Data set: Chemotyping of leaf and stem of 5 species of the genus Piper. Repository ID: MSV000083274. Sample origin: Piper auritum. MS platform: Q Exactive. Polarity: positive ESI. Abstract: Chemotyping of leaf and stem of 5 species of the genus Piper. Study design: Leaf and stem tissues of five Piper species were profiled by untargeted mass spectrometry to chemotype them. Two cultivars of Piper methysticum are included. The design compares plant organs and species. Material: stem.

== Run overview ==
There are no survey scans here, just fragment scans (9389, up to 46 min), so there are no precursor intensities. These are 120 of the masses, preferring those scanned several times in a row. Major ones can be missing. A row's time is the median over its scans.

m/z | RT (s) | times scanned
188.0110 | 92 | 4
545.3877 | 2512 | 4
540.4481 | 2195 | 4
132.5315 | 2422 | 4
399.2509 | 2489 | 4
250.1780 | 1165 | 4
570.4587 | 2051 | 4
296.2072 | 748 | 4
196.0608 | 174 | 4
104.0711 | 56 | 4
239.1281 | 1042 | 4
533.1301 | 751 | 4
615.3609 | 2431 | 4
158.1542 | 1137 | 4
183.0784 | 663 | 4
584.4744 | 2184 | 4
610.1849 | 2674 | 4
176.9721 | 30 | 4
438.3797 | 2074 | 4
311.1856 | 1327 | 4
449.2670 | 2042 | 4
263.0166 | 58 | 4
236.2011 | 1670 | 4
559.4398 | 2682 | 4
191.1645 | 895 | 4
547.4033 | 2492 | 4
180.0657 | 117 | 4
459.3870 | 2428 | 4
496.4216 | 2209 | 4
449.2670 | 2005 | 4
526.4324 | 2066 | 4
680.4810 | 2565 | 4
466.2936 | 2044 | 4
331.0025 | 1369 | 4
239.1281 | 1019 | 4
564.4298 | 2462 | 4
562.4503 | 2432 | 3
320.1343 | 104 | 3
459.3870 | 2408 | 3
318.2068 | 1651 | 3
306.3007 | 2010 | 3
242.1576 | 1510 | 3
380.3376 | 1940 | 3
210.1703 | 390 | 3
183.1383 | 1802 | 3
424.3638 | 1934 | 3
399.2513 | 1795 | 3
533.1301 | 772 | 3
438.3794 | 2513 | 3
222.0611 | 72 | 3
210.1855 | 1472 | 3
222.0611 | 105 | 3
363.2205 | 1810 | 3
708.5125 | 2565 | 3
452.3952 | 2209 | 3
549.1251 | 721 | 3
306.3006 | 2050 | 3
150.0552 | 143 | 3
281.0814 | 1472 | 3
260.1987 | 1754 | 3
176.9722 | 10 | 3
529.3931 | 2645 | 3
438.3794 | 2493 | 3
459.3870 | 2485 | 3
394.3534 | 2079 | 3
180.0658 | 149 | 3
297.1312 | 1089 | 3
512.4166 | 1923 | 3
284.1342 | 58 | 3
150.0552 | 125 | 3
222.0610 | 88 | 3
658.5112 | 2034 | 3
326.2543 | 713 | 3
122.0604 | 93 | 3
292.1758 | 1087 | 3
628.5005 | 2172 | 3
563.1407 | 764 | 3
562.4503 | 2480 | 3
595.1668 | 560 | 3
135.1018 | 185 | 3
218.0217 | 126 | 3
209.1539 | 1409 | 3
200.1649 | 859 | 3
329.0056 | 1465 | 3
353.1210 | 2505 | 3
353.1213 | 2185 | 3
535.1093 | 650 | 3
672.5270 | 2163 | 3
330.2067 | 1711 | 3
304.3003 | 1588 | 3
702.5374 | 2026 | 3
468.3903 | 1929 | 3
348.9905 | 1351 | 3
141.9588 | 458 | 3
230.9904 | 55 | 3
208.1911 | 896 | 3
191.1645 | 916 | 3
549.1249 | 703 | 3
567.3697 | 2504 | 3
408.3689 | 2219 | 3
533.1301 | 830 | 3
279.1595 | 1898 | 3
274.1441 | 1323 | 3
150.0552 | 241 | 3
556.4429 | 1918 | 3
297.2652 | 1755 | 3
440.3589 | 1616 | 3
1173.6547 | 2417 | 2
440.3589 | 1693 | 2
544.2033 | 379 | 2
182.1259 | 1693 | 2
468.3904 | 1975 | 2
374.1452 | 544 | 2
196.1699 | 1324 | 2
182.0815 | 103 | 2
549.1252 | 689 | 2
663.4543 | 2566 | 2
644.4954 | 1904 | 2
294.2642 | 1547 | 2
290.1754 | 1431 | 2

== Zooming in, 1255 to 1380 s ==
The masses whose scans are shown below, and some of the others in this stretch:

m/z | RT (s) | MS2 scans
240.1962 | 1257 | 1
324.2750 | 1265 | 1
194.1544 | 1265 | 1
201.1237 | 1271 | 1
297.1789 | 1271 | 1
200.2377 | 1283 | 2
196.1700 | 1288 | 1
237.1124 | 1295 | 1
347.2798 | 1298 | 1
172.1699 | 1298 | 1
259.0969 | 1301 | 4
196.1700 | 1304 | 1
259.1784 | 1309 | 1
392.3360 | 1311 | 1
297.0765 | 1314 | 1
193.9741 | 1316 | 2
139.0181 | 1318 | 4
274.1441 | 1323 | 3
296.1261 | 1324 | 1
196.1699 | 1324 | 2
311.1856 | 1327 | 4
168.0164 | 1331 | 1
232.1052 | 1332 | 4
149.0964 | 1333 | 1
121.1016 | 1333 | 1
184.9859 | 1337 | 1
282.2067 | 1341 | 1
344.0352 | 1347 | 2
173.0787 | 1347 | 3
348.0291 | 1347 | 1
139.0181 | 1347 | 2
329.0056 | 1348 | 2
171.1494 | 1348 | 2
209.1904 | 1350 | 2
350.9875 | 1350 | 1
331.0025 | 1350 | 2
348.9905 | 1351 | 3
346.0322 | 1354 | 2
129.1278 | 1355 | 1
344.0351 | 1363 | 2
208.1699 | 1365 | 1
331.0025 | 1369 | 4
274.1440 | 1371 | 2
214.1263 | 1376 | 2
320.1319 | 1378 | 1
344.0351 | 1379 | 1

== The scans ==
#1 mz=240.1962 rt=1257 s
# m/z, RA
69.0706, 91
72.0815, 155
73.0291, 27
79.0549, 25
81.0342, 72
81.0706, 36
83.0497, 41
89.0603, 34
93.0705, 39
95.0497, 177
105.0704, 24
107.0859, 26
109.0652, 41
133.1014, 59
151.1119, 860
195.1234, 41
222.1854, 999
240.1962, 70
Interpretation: C14H26NO2+; most likely C14H25NO2 as [M+H]+. No structure assigned. Class: Fatty Acyls.
Ranked candidates for C14H25NO2 [M+H]+: CCCCCC=CC=CC(=O)NCC(C)(C)O (in silico) 0.19 | something else 0.81
Peaks: 69.0706 = C5H9+ | 72.0815 = C4H10N+ | 81.0342 = C5H5O+ | 83.0497 = C5H7O+ | 95.0497 = C6H7O+ | 109.0652 = C7H9O+ | 151.1119 = C10H15O+ (C4H11NO lost) | 222.1854 = C14H24NO+ (H2O lost) | 240.1962 = C14H26NO2+ precursor

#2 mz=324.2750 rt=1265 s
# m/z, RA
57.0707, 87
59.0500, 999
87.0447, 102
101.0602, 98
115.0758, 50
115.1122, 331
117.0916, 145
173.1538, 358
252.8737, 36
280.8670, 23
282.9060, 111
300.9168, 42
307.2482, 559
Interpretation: C16H38NO5+; most likely C16H34O5 as [M+NH4]+. No structure assigned. Class: Organooxygen compounds.
Peaks: 57.0707 = C4H9+ | 59.0500 = C3H7O+ | 87.0447 = C4H7O2+ | 101.0602 = C5H9O2+ | 115.0758 = C6H11O2+ | 115.1122 = C7H15O+ | 117.0916 = C6H13O2+ | 173.1538 = C10H21O2+ | 307.2482 = C16H35O5+ (NH3 lost)

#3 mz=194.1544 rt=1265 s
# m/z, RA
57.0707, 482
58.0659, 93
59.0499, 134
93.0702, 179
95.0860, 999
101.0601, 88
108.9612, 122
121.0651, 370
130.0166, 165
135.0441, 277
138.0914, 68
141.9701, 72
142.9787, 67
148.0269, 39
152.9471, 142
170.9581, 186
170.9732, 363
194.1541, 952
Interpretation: Ion formula C12H20NO+; adduct and structure open.
Peaks: 57.0707 = C4H9+ | 58.0659 = C3H8N+ | 59.0499 = C3H7O+ | 93.0702 = C7H9+ | 95.0860 = C7H11+ (C5H9NO lost) | 121.0651 = C8H9O+ (C4H11N lost) | 138.0914 = C8H12NO+ (C4H8 lost) | 194.1541 = C12H20NO+ precursor

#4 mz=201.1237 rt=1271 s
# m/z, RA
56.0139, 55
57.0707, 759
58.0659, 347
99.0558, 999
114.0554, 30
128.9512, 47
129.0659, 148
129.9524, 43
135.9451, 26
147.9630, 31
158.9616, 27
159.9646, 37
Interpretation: Ion formula C9H17N2O3+; adduct and structure open.
Peaks: 56.0139 = C2H2NO+ | 57.0707 = C4H9+ | 58.0659 = C3H8N+ | 99.0558 = C4H7N2O+ | 129.0659 = C5H9N2O2+ (C4H8O lost)

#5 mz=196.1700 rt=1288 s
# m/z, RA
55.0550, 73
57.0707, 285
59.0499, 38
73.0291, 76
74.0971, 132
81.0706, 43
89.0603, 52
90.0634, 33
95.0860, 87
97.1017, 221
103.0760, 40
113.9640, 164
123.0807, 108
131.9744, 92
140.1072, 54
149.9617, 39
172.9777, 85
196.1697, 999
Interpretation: Ion formula C12H22NO+; adduct and structure open.
Ranked candidates for C12H21NO [M+H]+: Cornifronin A, CCCCC(C)C=C(C)C=CC(N)=O 0.14 | something else 0.86
Peaks: 55.0550 = C4H7+ | 57.0707 = C4H9+ | 59.0499 = C3H7O+ | 74.0971 = C4H12N+ | 81.0706 = C6H9+ | 95.0860 = C7H11+ | 97.1017 = C7H13+ (C5H9NO lost) | 123.0807 = C8H11O+ (C4H11N lost) | 140.1072 = C8H14NO+ (C4H8 lost) | 196.1697 = C12H22NO+ precursor

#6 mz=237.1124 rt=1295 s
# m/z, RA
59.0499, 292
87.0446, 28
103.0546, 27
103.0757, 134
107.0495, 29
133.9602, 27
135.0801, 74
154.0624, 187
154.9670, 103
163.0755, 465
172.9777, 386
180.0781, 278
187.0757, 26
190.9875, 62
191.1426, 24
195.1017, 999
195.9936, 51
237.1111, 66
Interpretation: C13H17O4+; most likely C13H16O4 as [M+H]+. No structure assigned. Class: Phenol esters.
Ranked candidates for C13H16O4 [M+H]+: [2,6-dimethoxy-4-[(E)-prop-1-enyl]phenyl] acetate, CC=Cc1cc(OC)c(OC(C)=O)c(OC)c1 0.23 | something else 0.77
Peaks: 59.0499 = C3H7O+ | 103.0757 = C5H11O2+ | 135.0801 = C9H11O+ | 154.0624 = C8H10O3+• | 163.0755 = C10H11O2+ (C3H6O2 lost) | 180.0781 = C10H12O3+• | 195.1017 = C11H15O3+ (C2H2O lost) | 237.1111 = C13H17O4+ precursor

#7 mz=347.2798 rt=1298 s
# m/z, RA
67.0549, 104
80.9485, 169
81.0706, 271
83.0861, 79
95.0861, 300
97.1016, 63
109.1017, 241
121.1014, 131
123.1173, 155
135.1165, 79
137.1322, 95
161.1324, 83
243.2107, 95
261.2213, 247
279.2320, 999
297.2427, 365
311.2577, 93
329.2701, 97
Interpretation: C19H39O5+; most likely C19H38O5 as [M+H]+. No structure assigned. Class: Fatty Acyls.
Ranked candidates for C19H38O5 [M+H]+: methyl 9,10,18-trihydroxyoctadecanoate, COC(=O)CCCCCCCC(O)C(O)CCCCCCCCO 0.04 | 9,18-dihydroxy-10-methoxyoctadecanoic acid, COC(CCCCCCCCO)C(O)CCCCCCCC(=O)O 0.04 | 10,18-dihydroxy-9-methoxyoctadecanoic acid, COC(CCCCCCCC(=O)O)C(O)CCCCCCCCO 0.04 | something else 0.88
Peaks: 67.0549 = C5H7+ | 81.0706 = C6H9+ | 83.0861 = C6H11+ | 95.0861 = C7H11+ | 97.1016 = C7H13+ | 109.1017 = C8H13+ | 121.1014 = C9H13+ | 123.1173 = C9H15+ | 135.1165 = C10H15+ | 137.1322 = C10H17+ | 161.1324 = C12H17+ | 243.2107 = C18H27+ | 261.2213 = C18H29O+ | 279.2320 = C18H31O2+ | 297.2427 = C18H33O3+ | 311.2577 = C19H35O3+ (2 H2O lost)

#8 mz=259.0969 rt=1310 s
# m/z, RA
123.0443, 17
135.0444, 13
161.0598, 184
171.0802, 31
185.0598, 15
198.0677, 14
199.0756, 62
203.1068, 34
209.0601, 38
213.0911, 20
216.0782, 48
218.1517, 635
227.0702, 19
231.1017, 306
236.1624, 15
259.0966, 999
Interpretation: Likely Yangonin, COc1ccc(C=Cc2cc(OC)cc(=O)o2)cc1 (C15H14O4, [M+H]+).

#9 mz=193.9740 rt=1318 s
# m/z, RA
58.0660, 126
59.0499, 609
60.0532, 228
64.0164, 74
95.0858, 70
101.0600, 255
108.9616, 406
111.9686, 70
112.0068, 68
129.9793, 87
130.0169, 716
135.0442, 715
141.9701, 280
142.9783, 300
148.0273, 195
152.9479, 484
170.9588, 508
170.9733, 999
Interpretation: Formula: undetermined. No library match.

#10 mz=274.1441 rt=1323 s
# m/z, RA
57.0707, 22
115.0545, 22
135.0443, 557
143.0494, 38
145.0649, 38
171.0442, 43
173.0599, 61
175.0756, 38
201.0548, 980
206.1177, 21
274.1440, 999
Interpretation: C16H19NO3, seen as [M+H]+. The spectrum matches Piperlonguminine, CC(C)CNC(=O)C=CC=Cc1ccc2c(c1)OCO2 (MSI level 2). A positional isomer or stereoisomer could give the same spectrum. Compound class: Benzodioxoles.
Peaks: 57.0707 = C4H9+ | 115.0545 = C9H7+ | 135.0443 = C8H7O2+ | 143.0494 = C10H7O+ | 145.0649 = C10H9O+ | 171.0442 = C11H7O2+ | 173.0599 = C11H9O2+ | 175.0756 = C11H11O2+ (C5H9NO lost) | 201.0548 = C12H9O3+ (C4H11N lost) | 206.1177 = C12H16NO2+ (C4H4O lost) | 274.1440 = C16H20NO3+ precursor

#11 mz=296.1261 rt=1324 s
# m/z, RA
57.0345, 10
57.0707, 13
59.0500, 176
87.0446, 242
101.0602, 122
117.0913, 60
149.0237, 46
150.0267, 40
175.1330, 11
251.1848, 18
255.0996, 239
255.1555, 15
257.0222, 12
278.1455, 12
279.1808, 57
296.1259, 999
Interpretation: Appears at about the same time as scan 10, and the two masses fit one molecule, C16H19NO3, as [M+H]+ there and [M+Na]+ here. Likely Piperlonguminine, CC(C)CNC(=O)C=CC=Cc1ccc2c(c1)OCO2 or a close isomer (C16H19NO3, [M+Na]+). Class: Benzodioxoles. Another ion of the same compound would help confirm this.
Peaks: 57.0345 = C3H5O+ | 57.0707 = C4H9+ | 59.0500 = C3H7O+ | 87.0446 = C4H7O2+ | 101.0602 = C5H9O2+ | 117.0913 = C6H13O2+ | 149.0237 = C8H5O3+ | 255.0996 = C14H16NaO3+ (C2H3N lost) | 296.1259 = C16H19NNaO3+ precursor

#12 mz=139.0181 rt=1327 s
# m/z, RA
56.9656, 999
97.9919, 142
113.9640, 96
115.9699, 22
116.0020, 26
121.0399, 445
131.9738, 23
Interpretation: Likely calcium adduct ion: CaC4H7N2O+.

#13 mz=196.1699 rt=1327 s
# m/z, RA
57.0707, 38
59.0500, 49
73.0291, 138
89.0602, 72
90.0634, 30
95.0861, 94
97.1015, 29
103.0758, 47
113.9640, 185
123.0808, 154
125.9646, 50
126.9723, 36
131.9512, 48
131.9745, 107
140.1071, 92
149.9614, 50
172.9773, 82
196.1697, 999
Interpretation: Ion formula C12H22NO+; adduct and structure open.

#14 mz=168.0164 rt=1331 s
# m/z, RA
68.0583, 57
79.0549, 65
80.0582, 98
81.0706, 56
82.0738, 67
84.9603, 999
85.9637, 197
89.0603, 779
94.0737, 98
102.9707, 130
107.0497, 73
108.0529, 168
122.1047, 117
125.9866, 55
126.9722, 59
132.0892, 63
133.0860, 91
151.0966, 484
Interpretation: Reads as inorganic or metal-containing ion.

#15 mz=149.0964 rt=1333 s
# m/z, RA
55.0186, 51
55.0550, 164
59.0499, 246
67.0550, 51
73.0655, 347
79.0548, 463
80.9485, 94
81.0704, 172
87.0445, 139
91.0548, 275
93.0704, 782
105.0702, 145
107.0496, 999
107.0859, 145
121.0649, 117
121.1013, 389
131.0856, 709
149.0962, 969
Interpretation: Ion formula C10H13O+; adduct and structure open.
Peaks: 55.0186 = C3H3O+ (C7H10 lost) | 55.0550 = C4H7+ (C6H6O lost) | 59.0499 = C3H7O+ (C7H6 lost) | 67.0550 = C5H7+ (C5H6O lost) | 73.0655 = C4H9O+ (C6H4 lost) | 79.0548 = C6H7+ (C4H6O lost) | 81.0704 = C6H9+ (C4H4O lost) | 91.0548 = C7H7+ (C3H6O lost) | 93.0704 = C7H9+ (C3H4O lost) | 105.0702 = C8H9+ (C2H4O lost) | 107.0496 = C7H7O+ (C3H6 lost) | 107.0859 = C8H11+ (C2H2O lost) | 121.0649 = C8H9O+ (C2H4 lost) | 121.1013 = C9H13+ (CO lost) | 131.0856 = C10H11+ (H2O lost) | 149.0962 = C10H13O+ precursor

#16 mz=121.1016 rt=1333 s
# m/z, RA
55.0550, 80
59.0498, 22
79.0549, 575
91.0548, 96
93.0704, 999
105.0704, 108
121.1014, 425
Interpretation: Ion formula C9H13+; adduct and structure open.
Peaks: 55.0550 = C4H7+ (C5H6 lost) | 79.0549 = C6H7+ (C3H6 lost) | 91.0548 = C7H7+ (C2H6 lost) | 93.0704 = C7H9+ (C2H4 lost) | 105.0704 = C8H9+ (CH4 lost) | 121.1014 = C9H13+ precursor

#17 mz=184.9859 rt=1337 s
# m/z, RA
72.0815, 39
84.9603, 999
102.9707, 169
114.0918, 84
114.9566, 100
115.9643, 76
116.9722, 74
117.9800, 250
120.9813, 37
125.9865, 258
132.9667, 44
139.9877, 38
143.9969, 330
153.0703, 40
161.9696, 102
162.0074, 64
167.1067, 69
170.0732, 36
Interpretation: Reads as inorganic or metal-containing ion.

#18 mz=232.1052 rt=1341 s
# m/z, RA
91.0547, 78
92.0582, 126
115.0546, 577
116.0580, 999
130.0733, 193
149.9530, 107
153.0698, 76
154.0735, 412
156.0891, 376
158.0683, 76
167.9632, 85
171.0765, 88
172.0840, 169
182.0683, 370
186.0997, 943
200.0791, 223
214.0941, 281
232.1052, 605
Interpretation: Ion formula C14H15O3+; adduct and structure open. The selected precursor is its M+1 isotope peak.

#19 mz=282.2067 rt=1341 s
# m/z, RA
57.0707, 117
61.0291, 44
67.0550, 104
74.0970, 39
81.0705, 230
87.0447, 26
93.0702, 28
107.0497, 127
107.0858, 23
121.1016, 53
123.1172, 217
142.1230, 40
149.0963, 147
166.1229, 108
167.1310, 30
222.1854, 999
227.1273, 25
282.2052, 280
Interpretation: C16H28NO3+; most likely C16H27NO3 as [M+H]+. No structure assigned.
Ranked candidates for C16H27NO3 [M+H]+: CC(=O)OCCCCCC=CC=CC(=O)NCC(C)C (in silico) 0.17 | [1-(2-methylpropylamino)-1-oxodeca-6,8-dien-3-yl] acetate, CC=CC=CCCC(CC(=O)NCC(C)C)OC(C)=O 0.07 | something else 0.76
Peaks: 57.0707 = C4H9+ | 61.0291 = C2H5O2+ | 67.0550 = C5H7+ | 81.0705 = C6H9+ | 107.0497 = C7H7O+ | 121.1016 = C9H13+ | 123.1172 = C9H15+ | 149.0963 = C10H13O+ | 166.1229 = C10H16NO+ | 222.1854 = C14H24NO+ (C2H4O2 lost) | 282.2052 = C16H28NO3+ precursor

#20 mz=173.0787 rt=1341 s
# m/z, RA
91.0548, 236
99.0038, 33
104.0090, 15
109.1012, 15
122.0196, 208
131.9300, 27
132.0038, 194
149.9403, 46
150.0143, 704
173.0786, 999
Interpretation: Ion formula C6H14NaO4+; adduct and structure open. Another ion of the same compound would help confirm this. Some main peaks are unassigned, so the spectrum may be mixed.

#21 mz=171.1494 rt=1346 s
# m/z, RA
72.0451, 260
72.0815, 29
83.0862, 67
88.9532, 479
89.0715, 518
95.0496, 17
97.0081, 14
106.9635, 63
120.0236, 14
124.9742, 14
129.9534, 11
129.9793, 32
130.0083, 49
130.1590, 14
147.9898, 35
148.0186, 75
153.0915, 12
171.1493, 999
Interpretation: Tentatively 3-Cyclohexyl-1,1-dimethylurea, CN(C)C(=O)NC1CCCCC1 (C9H18N2O, [M+H]+).
Ranked candidates for C9H18N2O [M+H]+: 3-Cyclohexyl-1,1-dimethylurea, CN(C)C(=O)NC1CCCCC1 0.52 | something else 0.48
Peaks: 72.0451 = C3H6NO+ (C6H13N lost) | 72.0815 = C4H10N+ (C5H9NO lost) | 83.0862 = C6H11+ (C3H8N2O lost) | 89.0715 = C3H9N2O+ (C6H10 lost) | 171.1493 = C9H19N2O+ precursor

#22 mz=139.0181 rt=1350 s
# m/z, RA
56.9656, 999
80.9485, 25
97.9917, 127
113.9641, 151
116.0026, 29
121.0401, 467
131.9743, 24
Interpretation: Likely calcium adduct ion: CaC4H7N2O+.

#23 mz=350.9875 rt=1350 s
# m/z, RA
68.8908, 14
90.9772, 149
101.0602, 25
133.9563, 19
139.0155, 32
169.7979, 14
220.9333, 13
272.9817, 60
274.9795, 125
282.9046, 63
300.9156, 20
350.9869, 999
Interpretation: Best ion formula, uncertain: C9H18Cl3NaO4P+. The selected precursor is its M+2 isotope peak.

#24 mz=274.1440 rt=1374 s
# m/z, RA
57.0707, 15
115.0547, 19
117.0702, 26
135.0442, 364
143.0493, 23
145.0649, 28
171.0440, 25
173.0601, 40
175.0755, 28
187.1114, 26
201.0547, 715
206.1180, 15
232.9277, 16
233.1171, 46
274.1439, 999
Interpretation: Neutral formula C16H19NO3 ([M+H]+); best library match Piperlonguminine, SMILES CC(C)CNC(=O)C=CC=Cc1ccc2c(c1)OCO2. (Benzodioxoles).
Peaks: 57.0707 = C4H9+ | 115.0547 = C9H7+ | 117.0702 = C9H9+ | 135.0442 = C8H7O2+ | 143.0493 = C10H7O+ | 145.0649 = C10H9O+ | 171.0440 = C11H7O2+ | 173.0601 = C11H9O2+ | 175.0755 = C11H11O2+ (C5H9NO lost) | 201.0547 = C12H9O3+ (C4H11N lost) | 206.1180 = C12H16NO2+ (C4H4O lost) | 274.1439 = C16H20NO3+ precursor

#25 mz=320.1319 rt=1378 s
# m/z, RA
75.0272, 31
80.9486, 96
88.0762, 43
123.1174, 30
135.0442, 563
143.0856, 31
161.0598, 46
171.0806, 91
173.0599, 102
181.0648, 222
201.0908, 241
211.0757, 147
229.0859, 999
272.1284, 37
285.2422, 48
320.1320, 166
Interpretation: Best ion formula, uncertain: C17H22NO3S+.
Peaks: 88.0762 = C4H10NO+ | 135.0442 = C8H7O2+ | 161.0598 = C10H9O2+ | 171.0806 = C12H11O+ | 173.0599 = C11H9O2+ | 181.0648 = C13H9O+ | 201.0908 = C13H13O2+ | 211.0757 = C14H11O2+ | 229.0859 = C14H13O3+ (C3H9NS lost) | 320.1320 = C17H22NO3S+ precursor

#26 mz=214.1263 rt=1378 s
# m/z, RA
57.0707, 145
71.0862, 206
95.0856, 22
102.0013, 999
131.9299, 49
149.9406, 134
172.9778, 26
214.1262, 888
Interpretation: [M+H]+ of C11H19NOS: Octhilinone, CCCCCCCCn1sccc1=O.
Ranked candidates for C11H19NOS [M+H]+: Octhilinone, CCCCCCCCn1sccc1=O 0.96 | something else 0.04
Peaks: 57.0707 = C4H9+ | 71.0862 = C5H11+ | 102.0013 = C3H4NOS+ | 214.1262 = C11H20NOS+ precursor

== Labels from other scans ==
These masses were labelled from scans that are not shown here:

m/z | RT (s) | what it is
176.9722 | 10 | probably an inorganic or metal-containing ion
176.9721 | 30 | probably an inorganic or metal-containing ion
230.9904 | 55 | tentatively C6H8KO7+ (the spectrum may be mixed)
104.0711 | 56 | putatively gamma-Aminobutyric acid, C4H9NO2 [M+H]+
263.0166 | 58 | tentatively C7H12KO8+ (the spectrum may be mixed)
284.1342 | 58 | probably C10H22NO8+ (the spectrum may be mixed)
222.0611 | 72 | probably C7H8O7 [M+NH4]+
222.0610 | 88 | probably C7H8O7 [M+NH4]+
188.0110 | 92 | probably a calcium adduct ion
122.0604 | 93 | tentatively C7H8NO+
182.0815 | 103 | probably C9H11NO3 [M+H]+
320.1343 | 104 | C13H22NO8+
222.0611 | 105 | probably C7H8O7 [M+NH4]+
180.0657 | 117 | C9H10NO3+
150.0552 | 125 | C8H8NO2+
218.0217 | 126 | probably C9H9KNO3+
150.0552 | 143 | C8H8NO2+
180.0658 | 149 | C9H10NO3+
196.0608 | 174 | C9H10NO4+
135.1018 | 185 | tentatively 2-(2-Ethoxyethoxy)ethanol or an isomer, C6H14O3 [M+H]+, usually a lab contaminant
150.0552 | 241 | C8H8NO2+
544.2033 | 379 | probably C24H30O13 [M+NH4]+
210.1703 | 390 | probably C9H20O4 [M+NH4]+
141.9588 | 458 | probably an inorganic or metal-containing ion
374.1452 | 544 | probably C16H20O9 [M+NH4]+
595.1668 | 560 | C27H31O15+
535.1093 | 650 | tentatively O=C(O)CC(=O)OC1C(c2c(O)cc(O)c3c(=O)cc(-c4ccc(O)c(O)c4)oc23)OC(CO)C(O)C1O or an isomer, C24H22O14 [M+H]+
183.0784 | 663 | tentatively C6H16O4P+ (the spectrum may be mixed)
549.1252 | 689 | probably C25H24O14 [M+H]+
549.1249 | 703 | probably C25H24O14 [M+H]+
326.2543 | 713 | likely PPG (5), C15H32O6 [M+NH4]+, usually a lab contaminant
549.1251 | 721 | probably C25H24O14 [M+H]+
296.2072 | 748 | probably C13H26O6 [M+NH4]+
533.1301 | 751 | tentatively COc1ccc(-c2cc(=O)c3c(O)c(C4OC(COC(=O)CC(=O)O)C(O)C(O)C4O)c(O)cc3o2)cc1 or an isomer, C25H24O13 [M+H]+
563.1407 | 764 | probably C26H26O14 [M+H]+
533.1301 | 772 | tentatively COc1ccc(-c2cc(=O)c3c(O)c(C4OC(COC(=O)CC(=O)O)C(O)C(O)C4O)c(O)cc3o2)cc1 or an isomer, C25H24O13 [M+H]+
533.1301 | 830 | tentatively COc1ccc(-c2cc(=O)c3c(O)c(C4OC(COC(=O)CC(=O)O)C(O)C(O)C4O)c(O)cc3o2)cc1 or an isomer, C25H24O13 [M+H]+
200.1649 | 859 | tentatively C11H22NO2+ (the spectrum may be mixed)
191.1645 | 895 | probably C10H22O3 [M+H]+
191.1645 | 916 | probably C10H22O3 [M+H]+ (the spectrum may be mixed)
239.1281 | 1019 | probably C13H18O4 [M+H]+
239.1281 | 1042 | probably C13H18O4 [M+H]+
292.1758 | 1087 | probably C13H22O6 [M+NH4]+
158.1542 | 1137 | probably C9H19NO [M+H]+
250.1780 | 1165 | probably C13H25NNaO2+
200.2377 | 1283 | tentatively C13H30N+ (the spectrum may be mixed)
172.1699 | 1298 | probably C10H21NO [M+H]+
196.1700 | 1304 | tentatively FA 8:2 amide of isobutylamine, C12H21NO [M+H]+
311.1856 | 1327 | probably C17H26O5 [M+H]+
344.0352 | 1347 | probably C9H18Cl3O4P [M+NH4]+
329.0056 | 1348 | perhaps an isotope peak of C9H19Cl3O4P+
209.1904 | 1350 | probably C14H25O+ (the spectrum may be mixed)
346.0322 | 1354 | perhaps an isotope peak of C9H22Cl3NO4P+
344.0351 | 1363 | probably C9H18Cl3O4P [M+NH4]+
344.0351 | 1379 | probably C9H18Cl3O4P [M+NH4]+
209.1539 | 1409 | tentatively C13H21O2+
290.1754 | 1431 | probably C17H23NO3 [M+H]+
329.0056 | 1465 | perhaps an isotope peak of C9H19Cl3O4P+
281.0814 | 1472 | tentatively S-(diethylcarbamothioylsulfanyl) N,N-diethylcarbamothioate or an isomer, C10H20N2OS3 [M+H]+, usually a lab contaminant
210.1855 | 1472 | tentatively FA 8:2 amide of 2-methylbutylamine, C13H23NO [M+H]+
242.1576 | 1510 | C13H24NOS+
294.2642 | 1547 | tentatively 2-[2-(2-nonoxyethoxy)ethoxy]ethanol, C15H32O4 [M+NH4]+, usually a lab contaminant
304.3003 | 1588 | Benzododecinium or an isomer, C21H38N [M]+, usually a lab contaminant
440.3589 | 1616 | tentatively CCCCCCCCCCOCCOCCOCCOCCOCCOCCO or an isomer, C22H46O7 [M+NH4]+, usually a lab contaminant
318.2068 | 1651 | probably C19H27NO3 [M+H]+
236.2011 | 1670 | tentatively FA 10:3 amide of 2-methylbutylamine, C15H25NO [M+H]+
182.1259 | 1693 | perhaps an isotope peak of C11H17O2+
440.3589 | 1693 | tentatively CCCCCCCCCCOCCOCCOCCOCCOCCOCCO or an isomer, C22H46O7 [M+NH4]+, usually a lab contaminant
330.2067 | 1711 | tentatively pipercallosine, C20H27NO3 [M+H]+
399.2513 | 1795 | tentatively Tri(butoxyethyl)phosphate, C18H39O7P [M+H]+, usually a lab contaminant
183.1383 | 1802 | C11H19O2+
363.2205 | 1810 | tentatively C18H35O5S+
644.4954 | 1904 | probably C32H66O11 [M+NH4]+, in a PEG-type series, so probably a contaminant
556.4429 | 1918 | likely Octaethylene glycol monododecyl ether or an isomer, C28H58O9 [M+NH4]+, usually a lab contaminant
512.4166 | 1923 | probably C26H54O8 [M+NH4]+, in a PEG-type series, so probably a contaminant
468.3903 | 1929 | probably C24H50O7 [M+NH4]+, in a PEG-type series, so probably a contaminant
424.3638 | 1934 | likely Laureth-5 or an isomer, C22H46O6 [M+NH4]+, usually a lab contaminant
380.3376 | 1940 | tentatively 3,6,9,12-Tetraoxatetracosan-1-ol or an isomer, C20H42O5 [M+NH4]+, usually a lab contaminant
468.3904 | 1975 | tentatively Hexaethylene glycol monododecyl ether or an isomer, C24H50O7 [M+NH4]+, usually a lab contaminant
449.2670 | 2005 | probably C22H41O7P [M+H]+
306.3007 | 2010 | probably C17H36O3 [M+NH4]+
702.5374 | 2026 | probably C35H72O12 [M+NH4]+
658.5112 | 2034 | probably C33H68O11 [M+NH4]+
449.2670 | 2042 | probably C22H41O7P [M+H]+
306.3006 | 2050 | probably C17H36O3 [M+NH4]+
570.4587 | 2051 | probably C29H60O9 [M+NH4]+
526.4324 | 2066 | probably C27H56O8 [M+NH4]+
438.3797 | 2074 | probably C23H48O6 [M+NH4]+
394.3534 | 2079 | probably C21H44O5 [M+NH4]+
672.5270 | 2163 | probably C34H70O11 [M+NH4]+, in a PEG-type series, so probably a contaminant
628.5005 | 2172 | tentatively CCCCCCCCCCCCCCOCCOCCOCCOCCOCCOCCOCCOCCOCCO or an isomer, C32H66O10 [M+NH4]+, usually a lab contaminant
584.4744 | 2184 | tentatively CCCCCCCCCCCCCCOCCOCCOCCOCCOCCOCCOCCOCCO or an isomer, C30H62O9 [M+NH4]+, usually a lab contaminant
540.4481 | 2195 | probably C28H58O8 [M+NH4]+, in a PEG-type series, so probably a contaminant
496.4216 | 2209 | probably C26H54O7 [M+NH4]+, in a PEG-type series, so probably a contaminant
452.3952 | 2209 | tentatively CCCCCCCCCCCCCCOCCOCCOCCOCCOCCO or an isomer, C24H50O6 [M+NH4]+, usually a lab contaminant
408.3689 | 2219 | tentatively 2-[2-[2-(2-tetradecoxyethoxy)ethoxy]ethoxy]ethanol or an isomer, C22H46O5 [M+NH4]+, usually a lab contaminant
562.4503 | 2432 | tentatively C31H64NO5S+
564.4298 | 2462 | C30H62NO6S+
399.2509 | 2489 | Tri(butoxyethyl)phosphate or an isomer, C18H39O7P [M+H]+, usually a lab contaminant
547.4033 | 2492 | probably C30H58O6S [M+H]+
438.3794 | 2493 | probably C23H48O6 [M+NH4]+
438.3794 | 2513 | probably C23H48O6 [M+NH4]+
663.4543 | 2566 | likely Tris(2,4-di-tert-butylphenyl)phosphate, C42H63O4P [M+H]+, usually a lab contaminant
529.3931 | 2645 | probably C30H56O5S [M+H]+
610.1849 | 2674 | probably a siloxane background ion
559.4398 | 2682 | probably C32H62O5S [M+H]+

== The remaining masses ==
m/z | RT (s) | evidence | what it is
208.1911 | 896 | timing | probably [M+NH4]+ of the molecule that gives 191.1645 (C10H22O3)
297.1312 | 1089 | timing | probably [M+Na]+ of the molecule that gives 292.1758 (C13H22O6)
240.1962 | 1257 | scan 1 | probably C14H25NO2 [M+H]+
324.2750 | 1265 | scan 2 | probably C16H34O5 [M+NH4]+
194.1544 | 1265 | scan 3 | C12H20NO+
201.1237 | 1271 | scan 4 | C9H17N2O3+
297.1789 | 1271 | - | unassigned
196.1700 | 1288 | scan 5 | C12H22NO+
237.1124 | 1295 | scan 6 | probably C13H16O4 [M+H]+
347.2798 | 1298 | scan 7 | probably C19H38O5 [M+H]+
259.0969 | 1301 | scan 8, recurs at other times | likely Yangonin, C15H14O4 [M+H]+ (perhaps background, or a peak's tail)
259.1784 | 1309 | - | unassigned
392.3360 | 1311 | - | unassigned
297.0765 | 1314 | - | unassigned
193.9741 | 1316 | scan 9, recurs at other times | unassigned (perhaps background, or a peak's tail)
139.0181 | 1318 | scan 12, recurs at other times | probably a calcium adduct ion (perhaps background, or a peak's tail)
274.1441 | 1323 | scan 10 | putatively Piperlonguminine, C16H19NO3 [M+H]+
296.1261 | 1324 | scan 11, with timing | probably [M+Na]+ of the molecule that gives 274.1441 (putatively Piperlonguminine)
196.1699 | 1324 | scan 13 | probably C12H22NO+
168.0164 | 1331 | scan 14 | probably an inorganic or metal-containing ion
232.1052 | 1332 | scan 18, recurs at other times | perhaps an isotope peak of C14H15O3+ (perhaps background, or a peak's tail)
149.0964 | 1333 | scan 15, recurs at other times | C10H13O+ (perhaps background, or a peak's tail)
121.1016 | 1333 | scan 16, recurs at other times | C9H13+ (perhaps background, or a peak's tail)
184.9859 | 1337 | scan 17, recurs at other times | probably an inorganic or metal-containing ion (perhaps background, or a peak's tail)
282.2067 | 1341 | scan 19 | probably C16H27NO3 [M+H]+
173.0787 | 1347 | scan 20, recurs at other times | probably C6H14NaO4+ (the spectrum may be mixed) (perhaps background, or a peak's tail)
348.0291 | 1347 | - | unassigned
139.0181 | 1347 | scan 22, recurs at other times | probably a calcium adduct ion (perhaps background, or a peak's tail)
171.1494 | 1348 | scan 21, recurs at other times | tentatively 3-Cyclohexyl-1,1-dimethylurea, C9H18N2O [M+H]+ (perhaps background, or a peak's tail)
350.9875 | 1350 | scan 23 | perhaps an isotope peak of C9H18Cl3NaO4P+
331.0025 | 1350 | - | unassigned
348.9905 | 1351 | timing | probably [M+Na]+ of the molecule that gives 344.0352 (C9H18Cl3O4P)
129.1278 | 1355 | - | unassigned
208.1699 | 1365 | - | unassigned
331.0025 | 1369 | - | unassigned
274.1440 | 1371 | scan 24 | putatively Piperlonguminine, C16H19NO3 [M+H]+
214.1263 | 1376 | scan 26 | Octhilinone, C11H19NOS [M+H]+, usually a lab contaminant
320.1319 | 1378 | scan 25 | tentatively C17H22NO3S+
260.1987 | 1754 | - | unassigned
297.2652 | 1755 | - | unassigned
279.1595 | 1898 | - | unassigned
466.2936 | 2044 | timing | probably [M+NH4]+ of the molecule that gives 449.2670 (C22H41O7P)
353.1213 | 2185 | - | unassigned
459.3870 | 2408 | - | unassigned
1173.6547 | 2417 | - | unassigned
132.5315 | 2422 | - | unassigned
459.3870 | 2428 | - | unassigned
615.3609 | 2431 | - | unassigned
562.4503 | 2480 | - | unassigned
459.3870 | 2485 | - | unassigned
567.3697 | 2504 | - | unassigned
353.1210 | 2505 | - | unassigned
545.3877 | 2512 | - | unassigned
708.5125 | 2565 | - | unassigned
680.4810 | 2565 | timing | probably [M+NH4]+ of the molecule that gives 663.4543 (likely Tris(2,4-di-tert-butylphenyl)phosphate), usually a lab contaminant

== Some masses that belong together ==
- At 895 s, 2 masses probably come from one molecule, C10H22O3: 191.1645 [M+H]+ and 208.1911 [M+NH4]+.
- At 1087 s, 2 masses probably come from one molecule, C13H22O6: 292.1758 [M+NH4]+ and 297.1312 [M+Na]+.
- At 1323 s, 2 masses probably come from one molecule, putatively Piperlonguminine (C16H19NO3): 274.1441 [M+H]+ and 296.1261 [M+Na]+.
- At 1347 s, 2 masses probably come from one molecule, C9H18Cl3O4P: 344.0352 [M+NH4]+ and 348.9905 [M+Na]+.
- At 2042 s, 2 masses probably come from one molecule, C22H41O7P: 449.2670 [M+H]+ and 466.2936 [M+NH4]+.
- At 2566 s, 2 masses probably come from one molecule, likely Tris(2,4-di-tert-butylphenyl)phosphate (C42H63O4P), usually a lab contaminant: 663.4543 [M+H]+ and 680.4810 [M+NH4]+.